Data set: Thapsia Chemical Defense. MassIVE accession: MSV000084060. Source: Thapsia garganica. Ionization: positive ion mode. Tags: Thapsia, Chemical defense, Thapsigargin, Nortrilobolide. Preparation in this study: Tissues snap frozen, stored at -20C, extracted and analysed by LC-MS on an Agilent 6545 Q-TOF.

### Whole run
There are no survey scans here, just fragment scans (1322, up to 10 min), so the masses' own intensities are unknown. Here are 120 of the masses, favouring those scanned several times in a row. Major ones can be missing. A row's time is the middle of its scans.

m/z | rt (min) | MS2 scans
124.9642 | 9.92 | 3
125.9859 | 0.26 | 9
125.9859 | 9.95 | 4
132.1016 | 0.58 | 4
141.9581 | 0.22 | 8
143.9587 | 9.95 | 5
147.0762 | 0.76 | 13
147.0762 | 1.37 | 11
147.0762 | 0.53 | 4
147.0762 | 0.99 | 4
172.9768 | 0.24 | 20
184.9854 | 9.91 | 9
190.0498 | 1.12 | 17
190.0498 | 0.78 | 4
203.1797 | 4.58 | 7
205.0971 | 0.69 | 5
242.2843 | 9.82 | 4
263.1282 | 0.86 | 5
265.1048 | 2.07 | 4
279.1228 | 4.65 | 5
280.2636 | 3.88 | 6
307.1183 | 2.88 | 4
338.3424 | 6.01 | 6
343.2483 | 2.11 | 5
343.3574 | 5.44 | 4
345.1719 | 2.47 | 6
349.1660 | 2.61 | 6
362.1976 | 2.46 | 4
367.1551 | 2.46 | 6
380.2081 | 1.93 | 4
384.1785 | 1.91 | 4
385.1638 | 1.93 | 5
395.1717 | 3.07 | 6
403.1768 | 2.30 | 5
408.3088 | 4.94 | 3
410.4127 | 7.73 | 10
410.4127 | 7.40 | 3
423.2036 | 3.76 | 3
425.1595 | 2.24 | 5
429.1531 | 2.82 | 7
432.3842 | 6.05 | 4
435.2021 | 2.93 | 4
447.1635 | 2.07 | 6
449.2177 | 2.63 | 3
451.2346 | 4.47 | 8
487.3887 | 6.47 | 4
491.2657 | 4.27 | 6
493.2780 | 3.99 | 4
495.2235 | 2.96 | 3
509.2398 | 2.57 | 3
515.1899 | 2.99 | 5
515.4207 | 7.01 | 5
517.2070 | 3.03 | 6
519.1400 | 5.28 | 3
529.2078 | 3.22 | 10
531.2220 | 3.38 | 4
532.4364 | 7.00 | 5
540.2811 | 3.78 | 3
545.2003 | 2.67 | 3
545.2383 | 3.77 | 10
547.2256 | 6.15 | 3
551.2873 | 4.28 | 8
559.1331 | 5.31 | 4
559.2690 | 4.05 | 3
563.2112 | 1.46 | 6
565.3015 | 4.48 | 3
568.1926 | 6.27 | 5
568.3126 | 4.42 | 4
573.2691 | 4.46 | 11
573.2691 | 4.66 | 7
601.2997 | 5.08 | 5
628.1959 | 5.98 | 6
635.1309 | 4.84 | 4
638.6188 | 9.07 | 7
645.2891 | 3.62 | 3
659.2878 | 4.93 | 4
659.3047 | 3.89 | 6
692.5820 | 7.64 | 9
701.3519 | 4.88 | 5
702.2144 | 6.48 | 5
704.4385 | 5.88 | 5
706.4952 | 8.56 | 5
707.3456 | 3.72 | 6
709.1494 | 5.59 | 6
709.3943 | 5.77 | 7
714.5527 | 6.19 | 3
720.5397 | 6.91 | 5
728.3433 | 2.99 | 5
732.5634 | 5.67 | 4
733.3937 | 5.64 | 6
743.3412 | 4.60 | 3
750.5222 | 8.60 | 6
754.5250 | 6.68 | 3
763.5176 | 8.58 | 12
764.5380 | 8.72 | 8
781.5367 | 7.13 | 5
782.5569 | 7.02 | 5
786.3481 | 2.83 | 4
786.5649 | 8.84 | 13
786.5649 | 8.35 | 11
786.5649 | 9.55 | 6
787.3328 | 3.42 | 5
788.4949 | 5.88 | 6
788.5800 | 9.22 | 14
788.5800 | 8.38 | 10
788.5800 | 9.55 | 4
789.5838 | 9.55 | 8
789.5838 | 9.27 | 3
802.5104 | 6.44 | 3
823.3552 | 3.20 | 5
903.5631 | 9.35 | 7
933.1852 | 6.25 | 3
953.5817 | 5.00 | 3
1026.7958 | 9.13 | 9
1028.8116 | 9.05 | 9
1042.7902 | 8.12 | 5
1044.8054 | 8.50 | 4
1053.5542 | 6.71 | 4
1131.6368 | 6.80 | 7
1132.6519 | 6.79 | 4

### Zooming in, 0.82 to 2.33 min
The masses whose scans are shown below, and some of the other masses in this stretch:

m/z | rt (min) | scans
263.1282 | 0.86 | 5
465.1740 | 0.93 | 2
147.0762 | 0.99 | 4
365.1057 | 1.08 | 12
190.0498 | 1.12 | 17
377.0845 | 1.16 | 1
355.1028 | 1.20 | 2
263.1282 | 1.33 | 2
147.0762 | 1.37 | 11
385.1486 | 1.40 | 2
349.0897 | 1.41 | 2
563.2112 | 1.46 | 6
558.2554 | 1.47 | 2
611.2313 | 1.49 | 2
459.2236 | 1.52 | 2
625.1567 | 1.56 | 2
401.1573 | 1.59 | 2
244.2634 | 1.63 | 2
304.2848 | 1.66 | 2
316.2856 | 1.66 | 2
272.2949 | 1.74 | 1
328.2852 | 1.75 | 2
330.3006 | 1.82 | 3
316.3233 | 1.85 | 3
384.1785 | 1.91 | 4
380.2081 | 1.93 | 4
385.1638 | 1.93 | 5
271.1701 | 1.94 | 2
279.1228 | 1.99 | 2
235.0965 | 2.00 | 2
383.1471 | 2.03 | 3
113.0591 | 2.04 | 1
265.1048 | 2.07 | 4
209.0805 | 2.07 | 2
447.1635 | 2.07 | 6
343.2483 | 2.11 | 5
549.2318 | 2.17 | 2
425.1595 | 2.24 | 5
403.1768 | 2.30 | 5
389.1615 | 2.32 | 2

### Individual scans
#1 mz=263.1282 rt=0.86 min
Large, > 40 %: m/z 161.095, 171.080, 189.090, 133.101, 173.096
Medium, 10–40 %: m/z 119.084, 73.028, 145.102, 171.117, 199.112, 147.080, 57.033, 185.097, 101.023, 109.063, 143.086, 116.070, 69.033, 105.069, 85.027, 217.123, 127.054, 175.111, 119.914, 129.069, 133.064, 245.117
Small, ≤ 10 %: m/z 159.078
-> The ion is C15H19O4+. (p = 1.00).
Peaks:
  245.117: C15H17O3+ loss of H2O
  217.123: C14H17O2+ loss of CH2O2
  199.112: C14H15O+ loss of CH2O2 + H2O
  189.090: C12H13O2+ loss of C3H6O2
  185.097: C13H13O+ loss of C2H6O3
  175.111: C12H15O+ loss of C3H4O3
  173.096: C12H13O+ loss of C3H6O3
  171.117: C13H15+ loss of C2H4O4
  171.080: C12H11O+ loss of C3H8O3
  161.095: C11H13O+
  147.080: C10H11O+
  143.086: C11H11+
  133.101: C10H13+
  133.064: C9H9O+
  129.069: C10H9+
  127.054: C10H7+
  119.084: C9H11+
  109.063: C7H9O+
  105.069: C8H9+
  101.023: C4H5O3+
  85.027: C4H5O2+
  73.028: C3H5O2+
  69.033: C4H5O+
  57.033: C3H5O+

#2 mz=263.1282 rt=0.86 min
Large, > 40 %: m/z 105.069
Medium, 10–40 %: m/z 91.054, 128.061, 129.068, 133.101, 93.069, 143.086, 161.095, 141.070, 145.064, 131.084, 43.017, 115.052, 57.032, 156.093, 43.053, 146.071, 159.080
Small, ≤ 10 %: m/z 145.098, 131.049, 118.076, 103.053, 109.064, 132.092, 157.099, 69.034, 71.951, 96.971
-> Likely formula C15H18O4 ([M+H]+, ion C15H19O4+). (p = 0.92).
Peaks:
  161.095: C11H13O+
  159.080: C11H11O+
  156.093: C12H12+•
  145.064: C10H9O+
  141.070: C11H9+
  133.101: C10H13+
  131.049: C9H7O+
  128.061: C10H8+•
  109.064: C7H9O+
  105.069: C8H9+
  103.053: C8H7+
  93.069: C7H9+
  91.054: C7H7+
  69.034: C4H5O+
  57.032: C3H5O+
  43.053: C3H7+
  43.017: C2H3O+

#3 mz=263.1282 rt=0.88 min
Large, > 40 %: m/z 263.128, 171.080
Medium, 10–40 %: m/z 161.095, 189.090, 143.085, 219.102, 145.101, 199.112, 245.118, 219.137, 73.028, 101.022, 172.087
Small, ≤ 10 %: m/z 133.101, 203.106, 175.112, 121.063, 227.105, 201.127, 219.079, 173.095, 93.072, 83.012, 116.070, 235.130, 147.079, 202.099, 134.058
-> The ion is C15H19O4+. (p = 1.00).
Peaks:
  263.128: C15H19O4+ precursor
  245.118: C15H17O3+ loss of H2O
  235.130: C14H19O3+ loss of CO
  227.105: C15H15O2+ loss of 2 H2O
  219.137: C14H19O2+ loss of CO2
  219.102: C13H15O3+ loss of C2H4O
  203.106: C13H15O2+ loss of C2H4O2
  201.127: C14H17O+ loss of CH2O3
  199.112: C14H15O+ loss of CH2O2 + H2O
  189.090: C12H13O2+ loss of C3H6O2
  175.112: C12H15O+ loss of C3H4O3
  173.095: C12H13O+ loss of C3H6O3
  172.087: C12H12O+•
  171.080: C12H11O+ loss of C3H8O3
  161.095: C11H13O+
  147.079: C10H11O+
  145.101: C11H13+
  143.085: C11H11+
  133.101: C10H13+
  121.063: C8H9O+
  101.022: C4H5O3+
  83.012: C4H3O2+
  73.028: C3H5O2+

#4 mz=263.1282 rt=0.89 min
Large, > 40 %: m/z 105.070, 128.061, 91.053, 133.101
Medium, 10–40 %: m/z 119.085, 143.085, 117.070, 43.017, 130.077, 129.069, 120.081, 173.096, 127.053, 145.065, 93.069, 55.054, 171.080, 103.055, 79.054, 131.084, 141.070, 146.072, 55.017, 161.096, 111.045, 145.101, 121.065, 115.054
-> Tentative: Psilostachyin B (C15H18O4, [M+H]+), C=C1C(=O)OC2C1CCC(C)=C1CCC(=O)OC12C, or a close isomer. Class: Lipids and lipid-like molecules / Prenol lipids.
Peaks:
  145.101: C11H13+
  145.065: C10H9O+
  143.085: C11H11+
  141.070: C11H9+
  133.101: C10H13+
  130.077: C10H10+•
  129.069: C10H9+
  128.061: C10H8+•
  121.065: C8H9O+
  119.085: C9H11+
  117.070: C9H9+
  115.054: C9H7+
  105.070: C8H9+
  103.055: C8H7+
  93.069: C7H9+
  91.053: C7H7+
  79.054: C6H7+
  55.054: C4H7+
  55.017: C3H3O+
  43.017: C2H3O+

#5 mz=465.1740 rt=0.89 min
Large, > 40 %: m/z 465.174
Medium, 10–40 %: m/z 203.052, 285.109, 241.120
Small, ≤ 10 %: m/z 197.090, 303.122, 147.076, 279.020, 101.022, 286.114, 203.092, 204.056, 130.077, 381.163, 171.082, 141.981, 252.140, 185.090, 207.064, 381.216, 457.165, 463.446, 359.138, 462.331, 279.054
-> Likely formula C21H30O10 ([M+Na]+, ion C21H30NaO10+). (p = 0.94).
Peaks:
  465.174: C21H30NaO10+ precursor
  303.122: C17H19O5+
  285.109: C15H18NaO4+
  203.092: C9H15O5+
  203.052: C6H12NaO6+
  101.022: C4H5O3+

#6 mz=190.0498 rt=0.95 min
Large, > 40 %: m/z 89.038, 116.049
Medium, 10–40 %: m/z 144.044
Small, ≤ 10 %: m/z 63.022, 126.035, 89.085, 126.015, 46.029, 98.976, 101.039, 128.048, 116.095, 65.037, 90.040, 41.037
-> Putatively Kynurenic acid (C10H7NO3, [M+H]+): O=C(O)c1cc(=O)c2ccccc2[nH]1. Compound class: Organoheterocyclic compounds > Quinolines and derivatives.
Peaks:
  144.044: C9H6NO+ loss of CH2O2
  116.049: C8H6N+ loss of C2H2O3
  101.039: C8H5+ loss of C2H3NO3
  89.038: C7H5+
  63.022: C5H3+

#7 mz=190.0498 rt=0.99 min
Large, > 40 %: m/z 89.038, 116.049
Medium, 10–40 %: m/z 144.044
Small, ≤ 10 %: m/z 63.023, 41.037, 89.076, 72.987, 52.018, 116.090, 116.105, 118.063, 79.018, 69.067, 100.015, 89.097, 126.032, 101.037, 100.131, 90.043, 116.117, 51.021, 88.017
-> Neutral formula C10H7NO3 ([M+H]+); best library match Kynurenic acid, SMILES O=C(O)c1cc(=O)c2ccccc2[nH]1. Belongs to Quinolines and derivatives.
Peaks:
  144.044: C9H6NO+ loss of CH2O2
  116.049: C8H6N+ loss of C2H2O3
  101.037: C8H5+ loss of C2H3NO3
  89.038: C7H5+
  63.023: C5H3+

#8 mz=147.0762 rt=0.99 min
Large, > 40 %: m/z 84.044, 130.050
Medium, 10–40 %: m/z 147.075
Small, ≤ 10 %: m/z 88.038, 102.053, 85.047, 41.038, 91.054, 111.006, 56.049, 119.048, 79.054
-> [M+H]+ of C5H10N2O3: Glutamine, NC(=O)CCC(N)C(=O)O. (p = 0.91). Likely class: Carboxylic acids and derivatives.
Peaks:
  147.075: C5H11N2O3+ precursor
  130.050: C5H8NO3+ loss of NH3
  88.038: C3H6NO2+ loss of C2H5NO
  84.044: C4H6NO+ loss of CH5NO2
Possible structures for C5H10N2O3 [M+H]+ (probability):
  Glutamine, NC(=O)CCC(N)C(=O)O 91%
  none of these 9%

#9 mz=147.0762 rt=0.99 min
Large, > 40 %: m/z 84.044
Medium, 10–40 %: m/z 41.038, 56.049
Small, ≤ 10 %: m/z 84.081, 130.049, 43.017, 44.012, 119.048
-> [M+H]+ of C5H10N2O3: Glutamine, NC(=O)CCC(N)C(=O)O. (p = 0.94). Likely class: Carboxylic acids and derivatives.
Peaks:
  130.049: C5H8NO3+ loss of NH3
  84.044: C4H6NO+ loss of CH5NO2
  56.049: C3H6N+ loss of C2H5NO3
  41.038: C3H5+
Possible structures for C5H10N2O3 [M+H]+ (probability):
  Glutamine, NC(=O)CCC(N)C(=O)O 94%
  none of these 6%

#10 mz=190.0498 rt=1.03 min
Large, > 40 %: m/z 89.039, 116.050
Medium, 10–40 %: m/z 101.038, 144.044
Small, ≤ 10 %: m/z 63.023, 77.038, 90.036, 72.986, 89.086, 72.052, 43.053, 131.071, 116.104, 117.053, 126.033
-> [M+H]+ of Kynurenic acid (C10H7NO3); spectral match. O=C(O)c1cc(=O)c2ccccc2[nH]1. Belongs to Organoheterocyclic compounds / Quinolines and derivatives.
Peaks:
  144.044: C9H6NO+ loss of CH2O2
  116.050: C8H6N+ loss of C2H2O3
  101.038: C8H5+ loss of C2H3NO3
  89.039: C7H5+
  63.023: C5H3+

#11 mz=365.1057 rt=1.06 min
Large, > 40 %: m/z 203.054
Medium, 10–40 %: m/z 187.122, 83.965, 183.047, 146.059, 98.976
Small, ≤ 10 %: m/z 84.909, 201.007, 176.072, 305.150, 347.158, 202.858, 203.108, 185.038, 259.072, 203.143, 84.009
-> The ion is C12H22NaO11+. (p = 0.94). Likely class: Organooxygen compounds.
Peaks:
  203.054: C8H11O6+

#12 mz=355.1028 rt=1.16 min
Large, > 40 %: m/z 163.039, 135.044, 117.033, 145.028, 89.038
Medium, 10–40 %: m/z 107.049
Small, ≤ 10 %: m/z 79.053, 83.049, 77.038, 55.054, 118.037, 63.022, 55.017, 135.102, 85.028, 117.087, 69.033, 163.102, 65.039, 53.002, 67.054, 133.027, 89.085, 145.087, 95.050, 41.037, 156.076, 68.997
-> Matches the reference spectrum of Chlorogenic Acid. Formula C16H18O9, ion [M+H]+, structure O=C(C=Cc1ccc(O)c(O)c1)OC1CC(O)(C(=O)O)CC(O)C1O. Could also be Cryptochlorogenic acid (O=C(C=Cc1ccc(O)c(O)c1)OC1C(O)CC(O)(C(=O)O)CC1O). Compound class: Organic oxygen compounds > Organooxygen compounds.
Peaks:
  163.039: C9H7O3+
  145.028: C9H5O2+
  135.044: C8H7O2+
  117.033: C8H5O+
  107.049: C7H7O+
  89.038: C7H5+
  85.028: C4H5O2+
  83.049: C5H7O+
  79.053: C6H7+
  77.038: C6H5+
  69.033: C4H5O+
  67.054: C5H7+
  65.039: C5H5+
  63.022: C5H3+
  55.054: C4H7+

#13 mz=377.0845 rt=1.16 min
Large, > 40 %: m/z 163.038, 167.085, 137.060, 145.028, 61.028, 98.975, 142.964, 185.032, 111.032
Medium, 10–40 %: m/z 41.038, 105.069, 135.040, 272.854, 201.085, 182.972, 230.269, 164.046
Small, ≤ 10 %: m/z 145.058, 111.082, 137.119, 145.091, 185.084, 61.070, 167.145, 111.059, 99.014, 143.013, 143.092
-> Elutes with scan 12, and together they fit one molecule, C16H18O9, as [M+H]+ there and [M+Na]+ here. [M+Na]+ of C16H18O9; a weak lead is Chlorogenic Acid, O=C(C=Cc1ccc(O)c(O)c1)OC1CC(O)(C(=O)O)CC(O)C1O or something close to it. A better scan would help confirm this. (p = 0.63).
Peaks:
  167.085: C13H11+
  164.046: C9H8O3+•
  163.038: C9H7O3+
  145.028: C9H5O2+
  137.060: C8H9O2+
  135.040: C6H8NaO2+
  105.069: C8H9+
  61.028: C2H5O2+
  41.038: C3H5+
Possible structures for C16H18O9 [M+Na]+ (probability):
  Chlorogenic Acid, O=C(C=Cc1ccc(O)c(O)c1)OC1CC(O)(C(=O)O)CC(O)C1O 10%
  O=C(C=Cc1ccc(O)c(O)c1)OC1CC(O)CC(O)(C(=O)O)C1O 4%
  1-Caffeoylquinic acid, O=C(C=Cc1ccc(O)c(O)c1)OC1(C(=O)O)CC(O)C(O)C(O)C1 3%
  none of these 83%

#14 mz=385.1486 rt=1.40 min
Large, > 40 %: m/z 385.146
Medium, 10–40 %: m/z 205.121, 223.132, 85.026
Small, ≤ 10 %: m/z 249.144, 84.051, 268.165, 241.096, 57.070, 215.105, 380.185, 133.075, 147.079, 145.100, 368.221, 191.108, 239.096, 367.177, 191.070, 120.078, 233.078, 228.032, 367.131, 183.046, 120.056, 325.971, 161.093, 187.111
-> Tentative composition C16H26NaO9+. Another ion of the same compound would help confirm this. (p = 0.60).
Peaks:
  385.146: C16H26NaO9+ precursor
  249.144: C13H22NaO3+
  233.078: C11H14NaO4+
  223.132: C13H19O3+
  205.121: C13H17O2+
  191.070: C11H11O3+
  187.111: C13H15O+
  161.093: C9H14NaO+
  147.079: C8H12NaO+
  145.100: C11H13+
  120.056: C8H8O+•
  85.026: C2H6NaO2+
  57.070: C4H9+

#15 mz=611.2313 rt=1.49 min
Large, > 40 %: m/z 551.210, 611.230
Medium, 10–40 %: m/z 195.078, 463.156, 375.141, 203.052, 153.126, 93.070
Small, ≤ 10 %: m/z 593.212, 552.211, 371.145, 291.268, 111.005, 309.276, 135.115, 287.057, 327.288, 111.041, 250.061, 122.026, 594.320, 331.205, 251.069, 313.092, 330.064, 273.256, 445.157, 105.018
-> Neutral losses: C2H4O2 to 551.210. Low-mass fragments fit 93.070 C7H9+. Formula: undetermined. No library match.

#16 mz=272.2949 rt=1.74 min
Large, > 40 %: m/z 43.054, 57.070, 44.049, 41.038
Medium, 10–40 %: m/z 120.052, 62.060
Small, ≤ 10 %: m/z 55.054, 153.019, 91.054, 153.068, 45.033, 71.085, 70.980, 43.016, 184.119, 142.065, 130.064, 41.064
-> Likely formula C17H37NO ([M+H]+, ion C17H38NO+). (p = 0.91).
Peaks:
  62.060: C2H8NO+
  57.070: C4H9+
  55.054: C4H7+
  45.033: C2H5O+
  44.049: C2H6N+
  43.054: C3H7+
  41.038: C3H5+
Possible structures for C17H37NO [M+H]+ (probability):
  CCCCCCCCCCCCCC(C)NCCO (in silico) 10%
  none of these 90%

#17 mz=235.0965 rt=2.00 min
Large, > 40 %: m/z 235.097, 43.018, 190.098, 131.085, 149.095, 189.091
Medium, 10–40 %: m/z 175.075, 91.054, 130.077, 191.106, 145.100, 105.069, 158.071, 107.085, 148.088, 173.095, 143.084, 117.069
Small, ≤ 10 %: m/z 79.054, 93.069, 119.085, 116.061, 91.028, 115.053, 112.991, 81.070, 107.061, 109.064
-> The ion is C13H15O4+. (p = 1.00).
Peaks:
  235.097: C13H15O4+ precursor
  191.106: C12H15O2+ loss of CO2
  190.098: C12H14O2+•
  189.091: C12H13O2+ loss of CH2O2
  175.075: C11H11O2+ loss of C2H4O2
  173.095: C12H13O+ loss of CH2O3
  158.071: C11H10O+•
  149.095: C10H13O+ loss of C3H2O3
  148.088: C10H12O+•
  145.100: C11H13+ loss of C2H2O4
  131.085: C10H11+
  130.077: C10H10+•
  119.085: C9H11+
  117.069: C9H9+
  115.053: C9H7+
  109.064: C7H9O+
  107.085: C8H11+
  105.069: C8H9+
  93.069: C7H9+
  91.054: C7H7+
  81.070: C6H9+
  79.054: C6H7+
  43.018: C2H3O+

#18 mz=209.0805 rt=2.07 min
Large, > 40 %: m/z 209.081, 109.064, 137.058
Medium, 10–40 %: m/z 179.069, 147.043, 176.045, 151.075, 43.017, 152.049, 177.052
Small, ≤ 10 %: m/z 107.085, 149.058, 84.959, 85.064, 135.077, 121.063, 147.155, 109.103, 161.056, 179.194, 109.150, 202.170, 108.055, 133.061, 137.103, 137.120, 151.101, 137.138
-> The ion is C11H13O4+. (p = 0.97).
Peaks:
  209.081: C11H13O4+ precursor
  179.069: C10H11O3+ loss of CH2O
  176.045: C10H8O3+•
  151.075: C9H11O2+ loss of C2H2O2
  147.043: C9H7O2+ loss of C2H6O2
  137.058: C8H9O2+ loss of C3H4O2
  109.064: C7H9O+
  107.085: C8H11+
  85.064: C5H9O+
  43.017: C2H3O+

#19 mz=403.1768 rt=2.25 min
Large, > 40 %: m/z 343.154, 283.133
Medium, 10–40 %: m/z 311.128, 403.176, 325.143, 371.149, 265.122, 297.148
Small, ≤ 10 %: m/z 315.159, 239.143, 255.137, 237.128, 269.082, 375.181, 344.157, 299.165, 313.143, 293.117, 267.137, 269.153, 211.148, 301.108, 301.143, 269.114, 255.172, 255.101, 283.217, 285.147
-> Tentative composition C22H27O7+. (p = 0.54).
Peaks:
  403.176: C22H27O7+ precursor
  371.149: C21H23O6+ loss of CH4O
  343.154: C20H23O5+ loss of C2H4O2
  325.143: C20H21O4+ loss of C2H6O3
  315.159: C19H23O4+ loss of C3H4O3
  311.128: C19H19O4+ loss of C3H8O3
  297.148: C19H21O3+
  283.133: C18H19O3+
  269.082: C16H13O4+
  265.122: C18H17O2+
  255.137: C17H19O2+
  239.143: C17H19O+
  237.128: C17H17O+
Possible structures for C22H26O7 [M+H]+ (probability):
  C=C1CC23CC1CCC2C12OC(=O)C(C)(C4OC4C1OC(C)=O)C2C3C(=O)OC 20%
  COC(=O)C1C2C3(CCC(OC(C)=O)C2(C)C(=O)O3)C2CCC3=C(C)C(=O)C12C3 9%
  C=C1CC23CC1(OC(C)=O)CCC2C12CCC(=O)C(C)(C(=O)O1)C2C3C(=O)OC 4%
  none of these 67%

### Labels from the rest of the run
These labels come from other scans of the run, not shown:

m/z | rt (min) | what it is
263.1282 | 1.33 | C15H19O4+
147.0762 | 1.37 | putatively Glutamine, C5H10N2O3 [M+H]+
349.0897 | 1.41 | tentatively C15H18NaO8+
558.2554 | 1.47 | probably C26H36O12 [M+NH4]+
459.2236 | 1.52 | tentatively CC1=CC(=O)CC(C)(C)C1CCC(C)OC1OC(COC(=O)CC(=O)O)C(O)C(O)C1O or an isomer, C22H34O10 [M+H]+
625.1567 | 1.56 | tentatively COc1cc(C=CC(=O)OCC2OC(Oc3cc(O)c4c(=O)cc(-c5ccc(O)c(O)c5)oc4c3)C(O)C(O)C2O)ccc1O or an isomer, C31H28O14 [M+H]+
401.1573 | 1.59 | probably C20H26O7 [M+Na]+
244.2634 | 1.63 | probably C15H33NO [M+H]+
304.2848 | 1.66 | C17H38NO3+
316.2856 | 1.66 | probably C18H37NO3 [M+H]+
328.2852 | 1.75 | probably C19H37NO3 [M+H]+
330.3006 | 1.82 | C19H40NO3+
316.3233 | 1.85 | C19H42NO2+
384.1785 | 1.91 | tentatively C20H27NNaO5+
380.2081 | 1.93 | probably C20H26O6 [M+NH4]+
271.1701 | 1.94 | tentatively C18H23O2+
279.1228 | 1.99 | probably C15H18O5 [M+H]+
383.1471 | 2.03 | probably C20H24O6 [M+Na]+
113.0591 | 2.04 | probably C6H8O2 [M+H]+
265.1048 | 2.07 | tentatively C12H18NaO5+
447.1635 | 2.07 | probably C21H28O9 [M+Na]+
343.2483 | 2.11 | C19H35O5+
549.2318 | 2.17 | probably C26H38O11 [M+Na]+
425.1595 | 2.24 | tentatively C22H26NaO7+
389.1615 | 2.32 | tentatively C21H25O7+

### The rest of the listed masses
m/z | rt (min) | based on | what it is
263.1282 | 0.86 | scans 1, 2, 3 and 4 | tentatively Psilostachyin B or an isomer, C15H18O4 [M+H]+
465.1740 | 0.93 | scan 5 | probably C21H30O10 [M+Na]+
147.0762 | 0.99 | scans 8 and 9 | Glutamine, C5H10N2O3 [M+H]+
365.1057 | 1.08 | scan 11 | C12H22NaO11+
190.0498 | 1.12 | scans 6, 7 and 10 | putatively Kynurenic acid, C10H7NO3 [M+H]+
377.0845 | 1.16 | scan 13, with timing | probably [M+Na]+ of the molecule that gives 355.1028 (putatively Chlorogenic Acid or an isomer)
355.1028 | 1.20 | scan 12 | putatively Chlorogenic Acid or an isomer, C16H18O9 [M+H]+
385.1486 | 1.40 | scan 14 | tentatively C16H26NaO9+
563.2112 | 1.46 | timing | probably [M+Na]+ of the molecule that gives 558.2554 (C26H36O12)
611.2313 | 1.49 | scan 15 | unknown
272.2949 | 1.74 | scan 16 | probably C17H37NO [M+H]+
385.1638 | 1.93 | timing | probably [M+Na]+ of the molecule that gives 380.2081 (C20H26O6)
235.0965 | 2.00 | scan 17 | C13H15O4+
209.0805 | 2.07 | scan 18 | C11H13O4+
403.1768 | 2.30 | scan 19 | tentatively C22H27O7+

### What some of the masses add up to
- At 1.20 min, 2 masses probably come from one molecule, putatively Chlorogenic Acid or an isomer (C16H18O9): 355.1028 [M+H]+ and 377.0845 [M+Na]+.
- At 1.47 min, 2 masses probably come from one molecule, C26H36O12: 558.2554 [M+NH4]+ and 563.2112 [M+Na]+.
- At 1.93 min, 2 masses probably come from one molecule, C20H26O6: 380.2081 [M+NH4]+ and 385.1638 [M+Na]+.